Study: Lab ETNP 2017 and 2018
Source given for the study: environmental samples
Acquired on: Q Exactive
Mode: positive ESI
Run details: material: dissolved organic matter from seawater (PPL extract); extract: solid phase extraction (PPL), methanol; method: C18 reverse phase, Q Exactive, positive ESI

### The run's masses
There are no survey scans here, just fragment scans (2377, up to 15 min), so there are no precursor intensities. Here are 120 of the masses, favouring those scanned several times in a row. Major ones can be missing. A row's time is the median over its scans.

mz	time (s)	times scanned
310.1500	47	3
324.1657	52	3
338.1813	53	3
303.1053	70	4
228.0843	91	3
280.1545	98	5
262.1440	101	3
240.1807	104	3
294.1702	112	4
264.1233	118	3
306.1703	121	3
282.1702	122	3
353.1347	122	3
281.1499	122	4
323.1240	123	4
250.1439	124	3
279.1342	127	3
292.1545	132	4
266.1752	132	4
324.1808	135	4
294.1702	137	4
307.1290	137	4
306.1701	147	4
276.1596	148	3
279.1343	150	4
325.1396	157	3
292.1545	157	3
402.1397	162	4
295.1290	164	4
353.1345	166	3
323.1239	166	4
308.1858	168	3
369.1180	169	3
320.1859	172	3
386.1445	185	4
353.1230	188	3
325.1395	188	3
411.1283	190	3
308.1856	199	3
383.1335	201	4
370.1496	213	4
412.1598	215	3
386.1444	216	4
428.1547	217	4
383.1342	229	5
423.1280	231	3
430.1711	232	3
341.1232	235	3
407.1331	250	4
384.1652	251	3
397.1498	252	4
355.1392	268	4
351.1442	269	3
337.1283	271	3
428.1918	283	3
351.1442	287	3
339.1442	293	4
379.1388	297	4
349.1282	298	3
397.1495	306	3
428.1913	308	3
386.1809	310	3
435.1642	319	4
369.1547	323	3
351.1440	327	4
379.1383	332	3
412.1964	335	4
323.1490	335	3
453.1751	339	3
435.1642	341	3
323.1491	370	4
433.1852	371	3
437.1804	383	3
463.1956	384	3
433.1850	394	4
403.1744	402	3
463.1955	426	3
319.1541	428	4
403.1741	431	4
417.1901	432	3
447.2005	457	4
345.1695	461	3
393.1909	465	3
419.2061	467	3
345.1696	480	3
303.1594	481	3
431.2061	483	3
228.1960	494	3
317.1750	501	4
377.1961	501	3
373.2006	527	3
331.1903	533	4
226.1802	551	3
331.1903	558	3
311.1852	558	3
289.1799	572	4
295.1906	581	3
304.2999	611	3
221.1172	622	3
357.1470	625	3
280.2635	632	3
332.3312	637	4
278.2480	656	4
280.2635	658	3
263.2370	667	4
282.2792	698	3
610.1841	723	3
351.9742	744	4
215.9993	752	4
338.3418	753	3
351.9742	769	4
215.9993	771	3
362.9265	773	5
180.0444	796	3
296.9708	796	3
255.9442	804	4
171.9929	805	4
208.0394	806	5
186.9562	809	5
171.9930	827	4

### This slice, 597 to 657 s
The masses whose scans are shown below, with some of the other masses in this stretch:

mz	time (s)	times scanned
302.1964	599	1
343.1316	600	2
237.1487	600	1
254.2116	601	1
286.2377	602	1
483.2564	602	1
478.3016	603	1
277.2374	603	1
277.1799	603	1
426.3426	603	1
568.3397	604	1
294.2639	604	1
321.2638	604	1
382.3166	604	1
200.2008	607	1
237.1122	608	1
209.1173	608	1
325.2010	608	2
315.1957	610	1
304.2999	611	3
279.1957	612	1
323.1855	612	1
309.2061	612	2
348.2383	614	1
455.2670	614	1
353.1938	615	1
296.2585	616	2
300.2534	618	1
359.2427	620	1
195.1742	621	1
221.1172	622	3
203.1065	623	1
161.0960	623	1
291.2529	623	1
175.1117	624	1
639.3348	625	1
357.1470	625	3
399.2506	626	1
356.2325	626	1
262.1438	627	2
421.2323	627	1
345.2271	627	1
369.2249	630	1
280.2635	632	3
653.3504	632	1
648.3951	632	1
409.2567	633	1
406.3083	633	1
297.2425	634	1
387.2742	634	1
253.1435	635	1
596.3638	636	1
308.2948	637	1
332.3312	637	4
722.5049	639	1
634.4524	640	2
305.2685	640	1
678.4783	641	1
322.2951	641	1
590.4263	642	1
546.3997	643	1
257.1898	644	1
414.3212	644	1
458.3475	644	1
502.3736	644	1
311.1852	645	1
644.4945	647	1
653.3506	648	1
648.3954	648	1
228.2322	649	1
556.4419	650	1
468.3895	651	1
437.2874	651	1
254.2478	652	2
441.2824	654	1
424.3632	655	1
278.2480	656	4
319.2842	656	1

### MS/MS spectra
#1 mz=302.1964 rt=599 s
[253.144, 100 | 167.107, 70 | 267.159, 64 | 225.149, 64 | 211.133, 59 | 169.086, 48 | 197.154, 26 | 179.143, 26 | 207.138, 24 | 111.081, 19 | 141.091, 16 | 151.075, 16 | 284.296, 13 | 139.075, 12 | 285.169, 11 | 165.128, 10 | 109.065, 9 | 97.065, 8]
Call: The ion is C15H28NO5+. Estimated probability 1.00.
Fragment ions:
97.065: C6H9O+
109.065: C7H9O+
111.081: C7H11O+
139.075: C8H11O2+
141.091: C8H13O2+
151.075: C9H11O2+
165.128: C11H17O+
167.107: C10H15O2+
169.086: C9H13O3+
179.143: C12H19O+
197.154: C12H21O2+
207.138: C13H19O2+
211.133: C12H19O3+ loss of C3H9NO2
225.149: C13H21O3+ loss of C2H7NO2
253.144: C14H21O4+
267.159: C15H23O4+ loss of H2O + NH3
285.169: C15H25O5+ loss of NH3

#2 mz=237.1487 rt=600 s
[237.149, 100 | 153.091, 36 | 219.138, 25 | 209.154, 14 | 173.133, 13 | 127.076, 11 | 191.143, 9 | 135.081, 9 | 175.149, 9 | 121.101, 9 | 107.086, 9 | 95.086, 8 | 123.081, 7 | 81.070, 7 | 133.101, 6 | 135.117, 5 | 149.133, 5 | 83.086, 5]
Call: Ion C14H21O3+, likely [M+H]+ of C14H20O3; structure open. Estimated probability 0.71.
Fragment ions:
81.070: C6H9+
83.086: C6H11+
95.086: C7H11+
107.086: C8H11+
121.101: C9H13+
123.081: C8H11O+
127.076: C7H11O2+
133.101: C10H13+
135.081: C9H11O+
135.117: C10H15+
149.133: C11H17+ loss of C3H4O3
153.091: C9H13O2+ loss of C5H8O
173.133: C13H17+ loss of CH2O2 + H2O
175.149: C13H19+ loss of CH2O3
191.143: C13H19O+ loss of CH2O2
209.154: C13H21O2+ loss of CO
219.138: C14H19O2+ loss of H2O
237.149: C14H21O3+ (precursor)

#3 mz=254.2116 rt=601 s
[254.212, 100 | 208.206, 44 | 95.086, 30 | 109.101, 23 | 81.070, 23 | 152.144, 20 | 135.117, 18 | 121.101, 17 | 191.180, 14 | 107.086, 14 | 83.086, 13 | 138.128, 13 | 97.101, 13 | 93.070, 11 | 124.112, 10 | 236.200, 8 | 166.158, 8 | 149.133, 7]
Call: The ion is C15H28NO2+. Estimated probability 0.99.
Fragment ions:
81.070: C6H9+
83.086: C6H11+
93.070: C7H9+
95.086: C7H11+
97.101: C7H13+
107.086: C8H11+
109.101: C8H13+
121.101: C9H13+
124.112: C8H14N+
135.117: C10H15+
138.128: C9H16N+
149.133: C11H17+
152.144: C10H18N+
166.158: C11H20N+ loss of C4H8O2
191.180: C14H23+ loss of CH5NO2
208.206: C14H26N+ loss of CH2O2
236.200: C15H26NO+ loss of H2O
254.212: C15H28NO2+ (precursor)

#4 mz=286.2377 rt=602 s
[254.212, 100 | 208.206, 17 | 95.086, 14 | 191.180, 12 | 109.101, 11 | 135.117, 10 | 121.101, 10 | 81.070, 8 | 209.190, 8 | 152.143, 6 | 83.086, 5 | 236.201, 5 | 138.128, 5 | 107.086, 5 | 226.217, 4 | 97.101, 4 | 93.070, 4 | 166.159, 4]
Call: Ion C16H32NO3+, likely [M+H]+ of C16H31NO3; structure open. Estimated probability 0.99.
Fragment ions:
81.070: C6H9+
83.086: C6H11+
95.086: C7H11+
97.101: C7H13+
107.086: C8H11+
109.101: C8H13+
121.101: C9H13+
135.117: C10H15+
138.128: C9H16N+
152.143: C10H18N+
191.180: C14H23+
208.206: C14H26N+ loss of C2H6O3
209.190: C14H25O+ loss of C2H7NO2
226.217: C14H28NO+ loss of C2H4O2
236.201: C15H26NO+
254.212: C15H28NO2+ loss of CH4O

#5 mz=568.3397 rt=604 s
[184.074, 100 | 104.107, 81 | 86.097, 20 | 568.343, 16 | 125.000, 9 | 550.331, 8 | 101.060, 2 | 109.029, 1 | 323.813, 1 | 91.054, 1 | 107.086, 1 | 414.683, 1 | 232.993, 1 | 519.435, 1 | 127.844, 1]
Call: [M+H]+ of LPC 22:6, C30H50NO7P (rule-based lipid annotation).
Fragment ions:
86.097: C5H12N+
104.107: C5H14NO+
125.000: C2H6O4P+
184.074: C5H15NO4P+
550.331: C30H49NO6P+ loss of H2O
568.343: C30H51NO7P+ (precursor)

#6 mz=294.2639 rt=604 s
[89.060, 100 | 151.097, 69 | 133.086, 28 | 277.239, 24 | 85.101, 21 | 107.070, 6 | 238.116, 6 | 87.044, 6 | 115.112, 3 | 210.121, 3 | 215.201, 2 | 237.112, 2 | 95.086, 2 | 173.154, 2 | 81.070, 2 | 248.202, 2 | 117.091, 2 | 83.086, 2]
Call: Ion C15H36NO4+, likely [M+NH4]+ of C15H32O4; structure open. Estimated probability 0.98. Class: Organooxygen compounds.
Fragment ions:
85.101: C6H13+
87.044: C4H7O2+
107.070: C4H11O3+
151.097: C6H15O4+
Ranked candidates for C15H32O4 [M+NH4]+:
2-[2-(2-nonoxyethoxy)ethoxy]ethanol, CCCCCCCCCOCCOCCOCCO: 0.45
2-[2-[2-(7-methyloctoxy)ethoxy]ethoxy]ethanol, CC(C)CCCCCCOCCOCCOCCO: 0.04
something else: 0.51

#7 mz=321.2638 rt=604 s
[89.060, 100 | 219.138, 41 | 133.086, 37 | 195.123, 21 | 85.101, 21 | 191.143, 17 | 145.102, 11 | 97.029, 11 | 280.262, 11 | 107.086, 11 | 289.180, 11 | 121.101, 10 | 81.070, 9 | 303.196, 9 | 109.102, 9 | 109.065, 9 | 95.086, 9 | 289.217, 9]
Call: Ion C17H37O5+, likely [M+H]+ of C17H36O5; structure open. Estimated probability 0.95. Class: Organooxygen compounds.
Fragment ions:
81.070: C6H9+
85.101: C6H13+
95.086: C7H11+
97.029: C5H5O2+
107.086: C8H11+
109.065: C7H9O+
109.102: C8H13+
121.101: C9H13+
145.102: C11H13+
195.123: C8H19O5+
Ranked candidates for C17H36O5 [M+H]+:
2-[2-[2-(2-nonoxyethoxy)ethoxy]ethoxy]ethanol, CCCCCCCCCOCCOCCOCCOCCO: 0.19
something else: 0.81

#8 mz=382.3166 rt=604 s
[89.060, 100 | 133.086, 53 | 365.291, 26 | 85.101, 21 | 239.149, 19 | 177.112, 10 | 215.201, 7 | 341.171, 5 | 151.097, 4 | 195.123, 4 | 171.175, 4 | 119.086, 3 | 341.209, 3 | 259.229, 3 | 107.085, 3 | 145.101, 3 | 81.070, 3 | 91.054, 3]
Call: Ion C19H44NO6+, likely [M+NH4]+ of C19H40O6; structure open. Estimated probability 0.99. Class: Organooxygen compounds.
Fragment ions:
85.101: C6H13+
89.060: C4H9O2+
133.086: C6H13O3+
151.097: C6H15O4+
177.112: C8H17O4+
239.149: C10H23O6+
365.291: C19H41O6+ loss of NH3

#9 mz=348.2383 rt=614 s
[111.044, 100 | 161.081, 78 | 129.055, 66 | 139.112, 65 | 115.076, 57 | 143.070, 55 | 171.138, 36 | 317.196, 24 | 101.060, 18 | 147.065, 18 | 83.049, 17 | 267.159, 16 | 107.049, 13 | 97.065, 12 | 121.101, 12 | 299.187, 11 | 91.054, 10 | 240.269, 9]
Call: Ion C17H34NO6+, likely [M+NH4]+ of C17H30O6; structure open. Estimated probability 1.00. Class: Fatty Acyls.
Fragment ions:
83.049: C5H7O+
91.054: C7H7+
97.065: C6H9O+
101.060: C5H9O2+
107.049: C7H7O+
111.044: C6H7O2+
115.076: C6H11O2+
121.101: C9H13+
129.055: C6H9O3+
139.112: C9H15O+
143.070: C7H11O3+
147.065: C6H11O4+
161.081: C7H13O4+
171.138: C10H19O2+
267.159: C15H23O4+
317.196: C16H29O6+ loss of CH5N

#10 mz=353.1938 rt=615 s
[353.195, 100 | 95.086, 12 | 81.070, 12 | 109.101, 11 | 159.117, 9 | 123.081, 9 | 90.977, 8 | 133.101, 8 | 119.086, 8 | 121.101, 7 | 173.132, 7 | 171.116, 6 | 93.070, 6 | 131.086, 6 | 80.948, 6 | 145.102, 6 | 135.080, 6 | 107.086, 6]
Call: Appears at about the same time as scan 9, and together they fit one molecule, C17H30O6, as [M+NH4]+ there and [M+Na]+ here. The ion is then C17H30NaO6+.
Fragment ions:
81.070: C6H9+
93.070: C7H9+
95.086: C7H11+
107.086: C8H11+
109.101: C8H13+
119.086: C9H11+
121.101: C9H13+
123.081: C8H11O+
131.086: C10H11+
133.101: C10H13+
135.080: C9H11O+
145.102: C11H13+
159.117: C12H15+
171.116: C13H15+
173.132: C13H17+
353.195: C17H30NaO6+ (precursor)

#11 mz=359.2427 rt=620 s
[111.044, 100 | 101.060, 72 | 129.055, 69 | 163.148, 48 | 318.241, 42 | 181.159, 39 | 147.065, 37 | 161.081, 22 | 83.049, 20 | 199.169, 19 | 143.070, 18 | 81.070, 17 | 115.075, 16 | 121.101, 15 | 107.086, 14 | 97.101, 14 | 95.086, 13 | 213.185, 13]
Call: Ion C19H35O6+, likely [M+H]+ of C19H34O6; structure open. Estimated probability 0.96. Class: Fatty Acyls.
Fragment ions:
81.070: C6H9+
83.049: C5H7O+
95.086: C7H11+
97.101: C7H13+
101.060: C5H9O2+
107.086: C8H11+
111.044: C6H7O2+
115.075: C6H11O2+
121.101: C9H13+
129.055: C6H9O3+
143.070: C7H11O3+
147.065: C6H11O4+
161.081: C7H13O4+
163.148: C12H19+
181.159: C12H21O+
199.169: C12H23O2+
213.185: C13H25O2+

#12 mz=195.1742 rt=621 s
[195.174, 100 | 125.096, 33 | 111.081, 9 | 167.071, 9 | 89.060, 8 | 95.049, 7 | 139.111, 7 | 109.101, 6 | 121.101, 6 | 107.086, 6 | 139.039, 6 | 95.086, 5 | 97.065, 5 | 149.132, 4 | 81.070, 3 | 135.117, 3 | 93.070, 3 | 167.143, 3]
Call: The ion is C13H23O+. Estimated probability 1.00.
Fragment ions:
81.070: C6H9+
93.070: C7H9+
95.049: C6H7O+
95.086: C7H11+
97.065: C6H9O+ loss of C7H14
107.086: C8H11+ loss of C5H12O
109.101: C8H13+ loss of C5H10O
111.081: C7H11O+ loss of C6H12
121.101: C9H13+ loss of C4H10O
125.096: C8H13O+ loss of C5H10
135.117: C10H15+ loss of C3H8O
139.111: C9H15O+ loss of C4H8
149.132: C11H17+ loss of C2H6O
167.143: C11H19O+ loss of C2H4
195.174: C13H23O+ (precursor)

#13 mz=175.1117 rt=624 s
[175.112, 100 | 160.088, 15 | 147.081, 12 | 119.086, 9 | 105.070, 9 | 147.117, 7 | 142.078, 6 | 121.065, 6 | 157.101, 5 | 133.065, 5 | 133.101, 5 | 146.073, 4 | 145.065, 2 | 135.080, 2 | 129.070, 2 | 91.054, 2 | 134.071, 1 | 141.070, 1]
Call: The ion is C12H15O+. Estimated probability 1.00.
Fragment ions:
91.054: C7H7+ loss of C5H8O
105.070: C8H9+ loss of C4H6O
119.086: C9H11+ loss of C3H4O
121.065: C8H9O+ loss of C4H6
129.070: C10H9+ loss of C2H6O
133.065: C9H9O+ loss of C3H6
133.101: C10H13+ loss of C2H2O
135.080: C9H11O+ loss of C3H4
141.070: C11H9+
142.078: C11H10+•
145.065: C10H9O+ loss of C2H6
146.073: C10H10O+•
147.081: C10H11O+ loss of C2H4
147.117: C11H15+ loss of CO
157.101: C12H13+ loss of H2O
160.088: C11H12O+•
175.112: C12H15O+ (precursor)

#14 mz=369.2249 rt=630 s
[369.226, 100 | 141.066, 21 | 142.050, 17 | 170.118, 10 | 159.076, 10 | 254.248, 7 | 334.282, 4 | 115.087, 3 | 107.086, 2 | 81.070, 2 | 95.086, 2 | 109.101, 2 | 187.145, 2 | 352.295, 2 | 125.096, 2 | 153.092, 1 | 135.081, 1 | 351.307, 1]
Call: Tentative composition C18H34NaO6+. This ion alone may not settle the call.

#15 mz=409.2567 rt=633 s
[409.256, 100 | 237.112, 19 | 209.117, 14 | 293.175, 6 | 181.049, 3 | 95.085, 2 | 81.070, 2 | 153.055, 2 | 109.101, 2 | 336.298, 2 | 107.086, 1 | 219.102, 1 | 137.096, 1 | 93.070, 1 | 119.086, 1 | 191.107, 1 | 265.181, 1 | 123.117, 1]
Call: Ion C23H37O6+, likely [M+H]+ of C23H36O6; structure open. Estimated probability 0.84.
Fragment ions:
81.070: C6H9+
93.070: C7H9+
95.085: C7H11+
107.086: C8H11+
109.101: C8H13+
119.086: C9H11+
123.117: C9H15+
137.096: C9H13O+
153.055: C8H9O3+
181.049: C9H9O4+
191.107: C12H15O2+
209.117: C12H17O3+
219.102: C13H15O3+
237.112: C13H17O4+
265.181: C16H25O3+
293.175: C17H25O4+
409.256: C23H37O6+ (precursor)

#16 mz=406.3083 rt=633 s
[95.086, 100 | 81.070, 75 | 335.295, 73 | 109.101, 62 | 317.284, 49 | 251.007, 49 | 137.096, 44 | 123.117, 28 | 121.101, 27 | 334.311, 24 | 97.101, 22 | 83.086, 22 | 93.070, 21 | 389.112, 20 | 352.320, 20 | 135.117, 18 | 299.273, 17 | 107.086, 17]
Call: Small ions: 137.096 C9H13O+, 135.117 C10H15+, 123.117 C9H15+, 121.101 C9H13+, 109.101 C8H13+, 107.086 C8H11+, 97.101 C7H13+, 95.086 C7H11+, 93.070 C7H9+, 83.086 C6H11+, 81.070 C6H9+. Tentative formulas, best first: C21H45NO4P+, score 0.34.

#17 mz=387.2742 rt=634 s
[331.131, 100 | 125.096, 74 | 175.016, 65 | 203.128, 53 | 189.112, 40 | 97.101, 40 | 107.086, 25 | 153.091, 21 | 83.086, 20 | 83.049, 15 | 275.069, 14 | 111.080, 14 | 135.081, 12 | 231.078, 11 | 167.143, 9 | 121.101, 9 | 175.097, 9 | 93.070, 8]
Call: Small ions: 167.143 C11H19O+, 153.091 C9H13O2+, 135.081 C9H11O+, 125.096 C8H13O+, 121.101 C9H13+, 111.080 C7H11O+, 107.086 C8H11+, 97.101 C7H13+, 93.070 C7H9+, 83.086 C6H11+, 83.049 C5H7O+.

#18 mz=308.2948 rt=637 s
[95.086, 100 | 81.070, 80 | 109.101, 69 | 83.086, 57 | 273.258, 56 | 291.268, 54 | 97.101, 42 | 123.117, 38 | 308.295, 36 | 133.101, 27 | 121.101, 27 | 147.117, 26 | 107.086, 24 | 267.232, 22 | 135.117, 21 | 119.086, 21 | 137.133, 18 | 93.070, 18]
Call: A weak lead: FA 20:2 amide, C20H37NO, [M+H]+. Estimated probability 0.50.
Fragment ions:
81.070: C6H9+
83.086: C6H11+
93.070: C7H9+
95.086: C7H11+
97.101: C7H13+
107.086: C8H11+
109.101: C8H13+
119.086: C9H11+
121.101: C9H13+
123.117: C9H15+
133.101: C10H13+
135.117: C10H15+
137.133: C10H17+
147.117: C11H15+
273.258: C20H33+ loss of H2O + NH3
291.268: C20H35O+ loss of NH3
308.295: C20H38NO+ (precursor)

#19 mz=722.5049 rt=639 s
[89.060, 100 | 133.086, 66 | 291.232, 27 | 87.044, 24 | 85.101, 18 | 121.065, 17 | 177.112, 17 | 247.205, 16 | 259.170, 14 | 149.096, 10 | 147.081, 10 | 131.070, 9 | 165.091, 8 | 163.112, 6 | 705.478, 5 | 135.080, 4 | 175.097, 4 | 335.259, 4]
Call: Tentatively CCCCCCCCCc1ccc(OCCOCCOCCOCCOCCOCCOCCOCCOCCOCCOCCO)cc1 or a related isomer (C37H68O12, [M+NH4]+). Estimated probability 0.52. Class: Phenol ethers.
Fragment ions:
85.101: C6H13+
87.044: C4H7O2+
89.060: C4H9O2+
121.065: C8H9O+
131.070: C6H11O3+
133.086: C6H13O3+
135.080: C9H11O+
147.081: C10H11O+
149.096: C10H13O+
163.112: C11H15O+
165.091: C10H13O2+
175.097: C8H15O4+
177.112: C8H17O4+
247.205: C17H27O+
259.170: C17H23O2+
291.232: C19H31O2+
335.259: C21H35O3+
705.478: C37H69O12+ loss of NH3
Ranked candidates for C37H68O12 [M+NH4]+:
CCCCCCCCCc1ccc(OCCOCCOCCOCCOCCOCCOCCOCCOCCOCCOCCO)cc1: 0.34
CCCCCCC(C)(C)c1ccc(OCCOCCOCCOCCOCCOCCOCCOCCOCCOCCOCCO)cc1: 0.09
CCC(C)CCC(CC)c1ccc(OCCOCCOCCOCCOCCOCCOCCOCCOCCOCCOCCO)cc1: 0.04
something else: 0.53

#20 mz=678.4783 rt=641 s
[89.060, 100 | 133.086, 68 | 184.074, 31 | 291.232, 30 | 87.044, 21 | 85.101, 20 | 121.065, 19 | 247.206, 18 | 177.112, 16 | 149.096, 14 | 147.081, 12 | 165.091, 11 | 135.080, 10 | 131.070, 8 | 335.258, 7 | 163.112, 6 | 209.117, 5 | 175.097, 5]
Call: Small ions: 163.112 C11H15O+, 149.096 C10H13O+, 135.080 C9H11O+, 133.086 C6H13O3+, 131.070 C6H11O3+, 121.065 C8H9O+, 89.060 C4H9O2+, 87.044 C4H7O2+, 85.101 C6H13+. Possible markers: 133.086 (polyethylene glycol unit), 89.060 (polyethylene glycol unit).

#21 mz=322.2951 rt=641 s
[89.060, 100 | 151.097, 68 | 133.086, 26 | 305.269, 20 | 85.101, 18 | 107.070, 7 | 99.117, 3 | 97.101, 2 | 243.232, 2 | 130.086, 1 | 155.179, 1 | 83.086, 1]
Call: Tentatively 2-[2-(2-undecoxyethoxy)ethoxy]ethanol, CCCCCCCCCCCOCCOCCOCCO or a related isomer (C17H36O4, [M+NH4]+). Estimated probability 0.69. Class: Organooxygen compounds.
Fragment ions:
85.101: C6H13+
107.070: C4H11O3+
151.097: C6H15O4+
305.269: C17H37O4+ loss of NH3

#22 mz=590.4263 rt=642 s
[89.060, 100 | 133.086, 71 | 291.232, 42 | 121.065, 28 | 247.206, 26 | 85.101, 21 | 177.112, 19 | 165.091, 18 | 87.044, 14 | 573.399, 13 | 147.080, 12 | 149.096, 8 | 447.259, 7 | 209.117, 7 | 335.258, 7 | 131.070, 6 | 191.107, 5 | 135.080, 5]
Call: Tentatively CCCCCCCCCc1ccc(OCCOCCOCCOCCOCCOCCOCCOCCO)cc1 or a related isomer (C31H56O9, [M+NH4]+). Estimated probability 0.52. Class: Phenol ethers.
Fragment ions:
85.101: C6H13+
87.044: C4H7O2+
121.065: C8H9O+
131.070: C6H11O3+
135.080: C9H11O+
147.080: C10H11O+
149.096: C10H13O+
165.091: C10H13O2+
191.107: C12H15O2+
209.117: C12H17O3+
247.206: C17H27O+
291.232: C19H31O2+
447.259: C22H39O9+
573.399: C31H57O9+ loss of NH3
Ranked candidates for C31H56O9 [M+NH4]+:
CCCCCCCCCc1ccc(OCCOCCOCCOCCOCCOCCOCCOCCO)cc1: 0.30
CCCCCCC(C)(C)c1ccc(OCCOCCOCCOCCOCCOCCOCCOCCO)cc1: 0.20
something else: 0.50

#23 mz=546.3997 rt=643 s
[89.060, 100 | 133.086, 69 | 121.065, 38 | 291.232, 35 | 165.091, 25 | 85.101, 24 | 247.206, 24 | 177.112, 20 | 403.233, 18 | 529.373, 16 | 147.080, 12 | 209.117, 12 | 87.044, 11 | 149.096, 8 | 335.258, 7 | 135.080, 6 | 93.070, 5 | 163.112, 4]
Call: Tentatively CCCCCCCCCc1ccc(OCCOCCOCCOCCOCCOCCOCCO)cc1 or a related isomer (C29H52O8, [M+NH4]+). Estimated probability 0.52. Class: Benzene and substituted derivatives.
Fragment ions:
85.101: C6H13+
87.044: C4H7O2+
93.070: C7H9+
121.065: C8H9O+
135.080: C9H11O+
147.080: C10H11O+
149.096: C10H13O+
163.112: C11H15O+
165.091: C10H13O2+
209.117: C12H17O3+
247.206: C17H27O+
291.232: C19H31O2+
403.233: C20H35O8+
529.373: C29H53O8+ loss of NH3
Ranked candidates for C29H52O8 [M+NH4]+:
CCCCCCCCCc1ccc(OCCOCCOCCOCCOCCOCCOCCO)cc1: 0.22
CCCCCCC(C)(C)c1ccc(OCCOCCOCCOCCOCCOCCOCCO)cc1: 0.18
something else: 0.60

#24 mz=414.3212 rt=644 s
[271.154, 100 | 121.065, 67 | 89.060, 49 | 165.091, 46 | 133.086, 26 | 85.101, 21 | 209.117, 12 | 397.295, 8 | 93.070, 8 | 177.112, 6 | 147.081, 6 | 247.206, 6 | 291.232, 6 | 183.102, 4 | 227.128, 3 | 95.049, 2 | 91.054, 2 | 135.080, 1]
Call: Ion C23H44NO5+, likely [M+NH4]+ of C23H40O5; structure open. Estimated probability 1.00.
Fragment ions:
85.101: C6H13+
93.070: C7H9+
121.065: C8H9O+
147.081: C10H11O+
165.091: C10H13O2+
183.102: C10H15O3+
209.117: C12H17O3+
271.154: C14H23O5+
397.295: C23H41O5+ loss of NH3

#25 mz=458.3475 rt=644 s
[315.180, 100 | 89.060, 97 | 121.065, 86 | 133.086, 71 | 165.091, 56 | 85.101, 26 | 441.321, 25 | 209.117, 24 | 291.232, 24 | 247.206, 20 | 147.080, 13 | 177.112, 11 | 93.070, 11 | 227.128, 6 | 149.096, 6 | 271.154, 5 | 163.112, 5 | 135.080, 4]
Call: Ion C25H48NO6+, likely [M+NH4]+ of C25H44O6; structure open. Estimated probability 1.00. Class: Benzene and substituted derivatives.
Fragment ions:
85.101: C6H13+
93.070: C7H9+
121.065: C8H9O+
135.080: C9H11O+
147.080: C10H11O+
149.096: C10H13O+
163.112: C11H15O+
165.091: C10H13O2+
209.117: C12H17O3+
227.128: C12H19O4+
247.206: C17H27O+
271.154: C14H23O5+
315.180: C16H27O6+
441.321: C25H45O6+ loss of NH3
Ranked candidates for C25H44O6 [M+NH4]+:
CCCCCCC(C)(C)c1ccc(OCCOCCOCCOCCOCCO)cc1: 0.28
CCCCCCCCCc1ccc(OCCOCCOCCOCCOCCO)cc1: 0.14
something else: 0.58

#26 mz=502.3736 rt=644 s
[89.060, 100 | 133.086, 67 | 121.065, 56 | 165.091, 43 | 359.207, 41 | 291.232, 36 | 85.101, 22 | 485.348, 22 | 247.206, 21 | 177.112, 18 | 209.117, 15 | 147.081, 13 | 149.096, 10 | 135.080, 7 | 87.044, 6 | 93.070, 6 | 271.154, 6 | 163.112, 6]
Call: Ion C27H52NO7+, likely [M+NH4]+ of C27H48O7; structure open. Estimated probability 1.00. Class: Benzene and substituted derivatives.
Fragment ions:
85.101: C6H13+
87.044: C4H7O2+
93.070: C7H9+
121.065: C8H9O+
135.080: C9H11O+
147.081: C10H11O+
149.096: C10H13O+
163.112: C11H15O+
165.091: C10H13O2+
209.117: C12H17O3+
247.206: C17H27O+
271.154: C14H23O5+
359.207: C18H31O7+
485.348: C27H49O7+ loss of NH3
Ranked candidates for C27H48O7 [M+NH4]+:
CCCCCCC(C)(C)c1ccc(OCCOCCOCCOCCOCCOCCO)cc1: 0.21
CCCCCCCCCc1ccc(OCCOCCOCCOCCOCCOCCO)cc1: 0.14
something else: 0.65

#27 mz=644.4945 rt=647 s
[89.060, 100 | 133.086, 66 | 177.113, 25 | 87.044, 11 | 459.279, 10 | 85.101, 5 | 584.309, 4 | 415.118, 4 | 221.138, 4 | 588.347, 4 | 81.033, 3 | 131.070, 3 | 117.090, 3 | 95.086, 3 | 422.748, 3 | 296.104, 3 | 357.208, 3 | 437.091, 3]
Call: Ion C32H70NO11+, likely [M+NH4]+ of C32H66O11; structure open. Estimated probability 0.88.
Fragment ions:
85.101: C6H13+
87.044: C4H7O2+
89.060: C4H9O2+
133.086: C6H13O3+
177.113: C8H17O4+
221.138: C10H21O5+
Ranked candidates for C32H66O11 [M+NH4]+:
CCCCCCCCCCCCOCCOCCOCCOCCOCCOCCOCCOCCOCCOCCO: 0.37
CC(C)CC(C)CC(CC(C)C)OCCOCCOCCOCCOCCOCCOCCOCCOCCOCCO: 0.06
CCCCCCCCCCC(C)OCCOCCOCCOCCOCCOCCOCCOCCOCCOCCO (in silico): 0.04
something else: 0.53

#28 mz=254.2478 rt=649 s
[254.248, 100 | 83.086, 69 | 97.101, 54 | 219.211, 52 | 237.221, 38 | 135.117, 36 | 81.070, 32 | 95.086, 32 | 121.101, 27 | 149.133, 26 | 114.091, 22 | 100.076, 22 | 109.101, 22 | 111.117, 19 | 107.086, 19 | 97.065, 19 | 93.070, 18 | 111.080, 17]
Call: Ion C16H32NO+, likely [M+H]+ of C16H31NO; structure open. Estimated probability 0.74. Class: Fatty Acyls.
Fragment ions:
81.070: C6H9+
83.086: C6H11+
93.070: C7H9+
95.086: C7H11+
97.065: C6H9O+
97.101: C7H13+
100.076: C5H10NO+
107.086: C8H11+
109.101: C8H13+
111.080: C7H11O+
111.117: C8H15+
114.091: C6H12NO+
121.101: C9H13+
135.117: C10H15+
219.211: C16H27+ loss of H2O + NH3
237.221: C16H29O+ loss of NH3
254.248: C16H32NO+ (precursor)

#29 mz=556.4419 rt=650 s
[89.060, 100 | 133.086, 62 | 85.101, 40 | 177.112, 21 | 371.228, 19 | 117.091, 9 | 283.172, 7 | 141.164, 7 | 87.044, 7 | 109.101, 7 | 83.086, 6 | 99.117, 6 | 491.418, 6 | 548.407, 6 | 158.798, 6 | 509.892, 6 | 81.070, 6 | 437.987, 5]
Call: Tentatively Octaethylene glycol monododecyl ether, CCCCCCCCCCCCOCCOCCOCCOCCOCCOCCOCCOCCO or a related isomer (C28H58O9, [M+NH4]+). Estimated probability 0.55. Class: Organooxygen compounds.
Fragment ions:
81.070: C6H9+
83.086: C6H11+
85.101: C6H13+
87.044: C4H7O2+
89.060: C4H9O2+
99.117: C7H15+
109.101: C8H13+
117.091: C6H13O2+
133.086: C6H13O3+
141.164: C10H21+
177.112: C8H17O4+
371.228: C16H35O9+

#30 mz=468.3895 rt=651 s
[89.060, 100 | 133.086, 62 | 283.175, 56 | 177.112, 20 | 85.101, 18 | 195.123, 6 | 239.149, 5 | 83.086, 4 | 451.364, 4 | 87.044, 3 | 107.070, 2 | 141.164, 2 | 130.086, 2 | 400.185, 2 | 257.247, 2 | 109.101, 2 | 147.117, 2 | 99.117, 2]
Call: Ion C24H54NO7+, likely [M+NH4]+ of C24H50O7; structure open. Estimated probability 0.84.
Fragment ions:
83.086: C6H11+
85.101: C6H13+
195.123: C8H19O5+
239.149: C10H23O6+
283.175: C12H27O7+
Ranked candidates for C24H50O7 [M+NH4]+:
Hexaethylene glycol monododecyl ether, CCCCCCCCCCCCOCCOCCOCCOCCOCCOCCO: 0.38
CCCCCCCCCCC(C)OCCOCCOCCOCCOCCOCCO (in silico): 0.05
something else: 0.57

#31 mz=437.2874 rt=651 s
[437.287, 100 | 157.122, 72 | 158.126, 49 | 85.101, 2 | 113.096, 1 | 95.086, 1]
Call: Tentative composition C23H42NaO6+. This ion alone may not settle the call. Estimated probability 0.76.
Fragment ions:
157.122: C9H17O2+
437.287: C23H42NaO6+ (precursor)

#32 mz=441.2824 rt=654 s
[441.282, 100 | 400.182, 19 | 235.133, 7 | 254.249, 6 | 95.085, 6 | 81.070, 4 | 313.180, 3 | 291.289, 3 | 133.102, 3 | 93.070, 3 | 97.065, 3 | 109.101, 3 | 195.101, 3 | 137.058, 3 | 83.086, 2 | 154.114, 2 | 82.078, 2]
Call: Ion C22H42NaO7+, likely [M+Na]+ of C22H42O7; structure open. This ion alone may not settle the call. Estimated probability 0.82.
Fragment ions:
81.070: C6H9+
83.086: C6H11+
93.070: C7H9+
95.085: C7H11+
97.065: C6H9O+
109.101: C8H13+
133.102: C10H13+
137.058: C6H10NaO2+
195.101: C11H15O3+
235.133: C14H19O3+
441.282: C22H42NaO7+ (precursor)

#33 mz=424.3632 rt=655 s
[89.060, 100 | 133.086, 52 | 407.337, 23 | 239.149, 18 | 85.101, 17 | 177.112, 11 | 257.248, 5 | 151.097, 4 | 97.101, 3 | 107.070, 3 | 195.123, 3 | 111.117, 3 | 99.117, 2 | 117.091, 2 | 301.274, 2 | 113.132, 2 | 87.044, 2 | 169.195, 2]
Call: [M+NH4]+ of C22H46O6; probably Laureth-5, CCCCCCCCCCCCOCCOCCOCCOCCOCCO or a near isomer. Estimated probability 0.82. Class: Organooxygen compounds.
Fragment ions:
85.101: C6H13+
151.097: C6H15O4+
239.149: C10H23O6+
407.337: C22H47O6+ loss of NH3

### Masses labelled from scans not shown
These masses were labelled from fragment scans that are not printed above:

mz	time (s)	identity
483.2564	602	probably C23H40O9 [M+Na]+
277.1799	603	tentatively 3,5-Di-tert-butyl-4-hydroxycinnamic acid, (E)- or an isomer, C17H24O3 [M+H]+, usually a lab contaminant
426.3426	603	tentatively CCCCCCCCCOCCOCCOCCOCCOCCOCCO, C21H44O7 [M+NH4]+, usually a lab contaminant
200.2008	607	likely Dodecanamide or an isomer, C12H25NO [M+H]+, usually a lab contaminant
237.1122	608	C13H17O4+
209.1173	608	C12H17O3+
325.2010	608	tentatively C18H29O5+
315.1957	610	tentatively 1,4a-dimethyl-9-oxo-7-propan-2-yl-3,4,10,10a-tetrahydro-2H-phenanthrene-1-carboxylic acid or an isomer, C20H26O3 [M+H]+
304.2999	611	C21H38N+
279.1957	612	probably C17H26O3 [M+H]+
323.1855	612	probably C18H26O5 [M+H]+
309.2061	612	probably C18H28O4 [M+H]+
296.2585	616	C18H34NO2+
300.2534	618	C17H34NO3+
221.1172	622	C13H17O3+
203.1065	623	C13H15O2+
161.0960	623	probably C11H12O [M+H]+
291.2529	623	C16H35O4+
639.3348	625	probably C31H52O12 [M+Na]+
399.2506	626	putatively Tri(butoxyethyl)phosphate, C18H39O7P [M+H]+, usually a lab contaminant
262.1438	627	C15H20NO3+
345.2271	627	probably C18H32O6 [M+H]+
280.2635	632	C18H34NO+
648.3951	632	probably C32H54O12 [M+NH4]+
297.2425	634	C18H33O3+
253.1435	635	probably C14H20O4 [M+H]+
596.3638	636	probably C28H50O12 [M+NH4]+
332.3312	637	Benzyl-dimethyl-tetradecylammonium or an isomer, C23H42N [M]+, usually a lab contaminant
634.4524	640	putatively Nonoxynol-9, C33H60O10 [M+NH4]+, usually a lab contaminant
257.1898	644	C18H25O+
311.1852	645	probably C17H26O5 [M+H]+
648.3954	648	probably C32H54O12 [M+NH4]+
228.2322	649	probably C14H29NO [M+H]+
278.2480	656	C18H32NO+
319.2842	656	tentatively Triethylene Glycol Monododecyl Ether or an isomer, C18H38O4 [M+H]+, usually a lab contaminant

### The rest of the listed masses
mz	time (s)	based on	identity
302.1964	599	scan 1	C15H28NO5+
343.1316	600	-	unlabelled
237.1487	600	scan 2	probably C14H20O3 [M+H]+
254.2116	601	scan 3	C15H28NO2+
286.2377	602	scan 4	probably C16H31NO3 [M+H]+
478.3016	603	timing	probably [M+NH4]+ of the molecule that gives 483.2564 (C23H40O9)
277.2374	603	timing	probably [M+H]+ of the molecule that gives 294.2639 (C15H32O4)
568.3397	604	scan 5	LPC 22:6, C30H50NO7P [M+H]+
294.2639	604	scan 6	probably C15H32O4 [M+NH4]+
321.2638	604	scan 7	probably C17H36O5 [M+H]+
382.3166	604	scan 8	probably C19H40O6 [M+NH4]+
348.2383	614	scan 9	probably C17H30O6 [M+NH4]+
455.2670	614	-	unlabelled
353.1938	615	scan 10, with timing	probably [M+Na]+ of the molecule that gives 348.2383 (C17H30O6)
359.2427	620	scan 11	probably C19H34O6 [M+H]+
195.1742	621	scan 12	C13H23O+
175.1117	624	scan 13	C12H15O+
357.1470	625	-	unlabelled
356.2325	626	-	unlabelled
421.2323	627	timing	probably [M+Na]+ of the molecule that gives 399.2506 (putatively Tri(butoxyethyl)phosphate), usually a lab contaminant
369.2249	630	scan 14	tentatively C18H34NaO6+
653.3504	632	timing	probably [M+Na]+ of the molecule that gives 648.3951 (C32H54O12)
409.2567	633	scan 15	probably C23H36O6 [M+H]+
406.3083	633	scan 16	unlabelled
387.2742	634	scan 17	unlabelled
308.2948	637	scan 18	tentatively FA 20:2 amide, C20H37NO [M+H]+
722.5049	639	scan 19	tentatively CCCCCCCCCc1ccc(OCCOCCOCCOCCOCCOCCOCCOCCOCCOCCOCCO)cc1 or an isomer, C37H68O12 [M+NH4]+, usually a lab contaminant
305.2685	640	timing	probably [M+H]+ of the molecule that gives 322.2951 (tentatively 2-[2-(2-undecoxyethoxy)ethoxy]ethanol or an isomer), usually a lab contaminant
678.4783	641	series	probably an ethoxylated polymer, in a series with steps of C2H4O
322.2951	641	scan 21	tentatively 2-[2-(2-undecoxyethoxy)ethoxy]ethanol or an isomer, C17H36O4 [M+NH4]+, usually a lab contaminant
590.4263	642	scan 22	tentatively CCCCCCCCCc1ccc(OCCOCCOCCOCCOCCOCCOCCOCCO)cc1 or an isomer, C31H56O9 [M+NH4]+, usually a lab contaminant
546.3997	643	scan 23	tentatively CCCCCCCCCc1ccc(OCCOCCOCCOCCOCCOCCOCCO)cc1 or an isomer, C29H52O8 [M+NH4]+, usually a lab contaminant
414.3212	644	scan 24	probably C23H40O5 [M+NH4]+, in a PEG-type series, so probably a contaminant
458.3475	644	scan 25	probably C25H44O6 [M+NH4]+, in a PEG-type series, so probably a contaminant
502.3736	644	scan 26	probably C27H48O7 [M+NH4]+, in a PEG-type series, so probably a contaminant
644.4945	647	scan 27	probably C32H66O11 [M+NH4]+, in a PEG-type series, so probably a contaminant
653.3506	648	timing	probably [M+Na]+ of the molecule that gives 648.3954 (C32H54O12)
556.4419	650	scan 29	tentatively Octaethylene glycol monododecyl ether or an isomer, C28H58O9 [M+NH4]+, usually a lab contaminant
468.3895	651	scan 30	probably C24H50O7 [M+NH4]+, in a PEG-type series, so probably a contaminant
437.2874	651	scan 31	tentatively C23H42NaO6+
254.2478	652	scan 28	probably C16H31NO [M+H]+
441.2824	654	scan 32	probably C22H42O7 [M+Na]+
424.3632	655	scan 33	likely Laureth-5 or an isomer, C22H46O6 [M+NH4]+, usually a lab contaminant

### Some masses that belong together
- At 602 s, 2 masses probably come from one molecule, C23H40O9: 483.2564 [M+Na]+ and 478.3016 [M+NH4]+.
- At 604 s, 2 masses probably come from one molecule, C15H32O4: 294.2639 [M+NH4]+ and 277.2374 [M+H]+.
- At 614 s, 2 masses probably come from one molecule, C17H30O6: 348.2383 [M+NH4]+ and 353.1938 [M+Na]+.
- At 626 s, 2 masses probably come from one molecule, putatively Tri(butoxyethyl)phosphate (C18H39O7P), usually a lab contaminant: 399.2506 [M+H]+ and 421.2323 [M+Na]+.
- At 632 s, 2 masses probably come from one molecule, C32H54O12: 648.3951 [M+NH4]+ and 653.3504 [M+Na]+.
- At 641 s, 2 masses probably come from one molecule, tentatively 2-[2-(2-undecoxyethoxy)ethoxy]ethanol or an isomer (C17H36O4), usually a lab contaminant: 322.2951 [M+NH4]+ and 305.2685 [M+H]+.
- At 648 s, 2 masses probably come from one molecule, C32H54O12: 648.3954 [M+NH4]+ and 653.3506 [M+Na]+.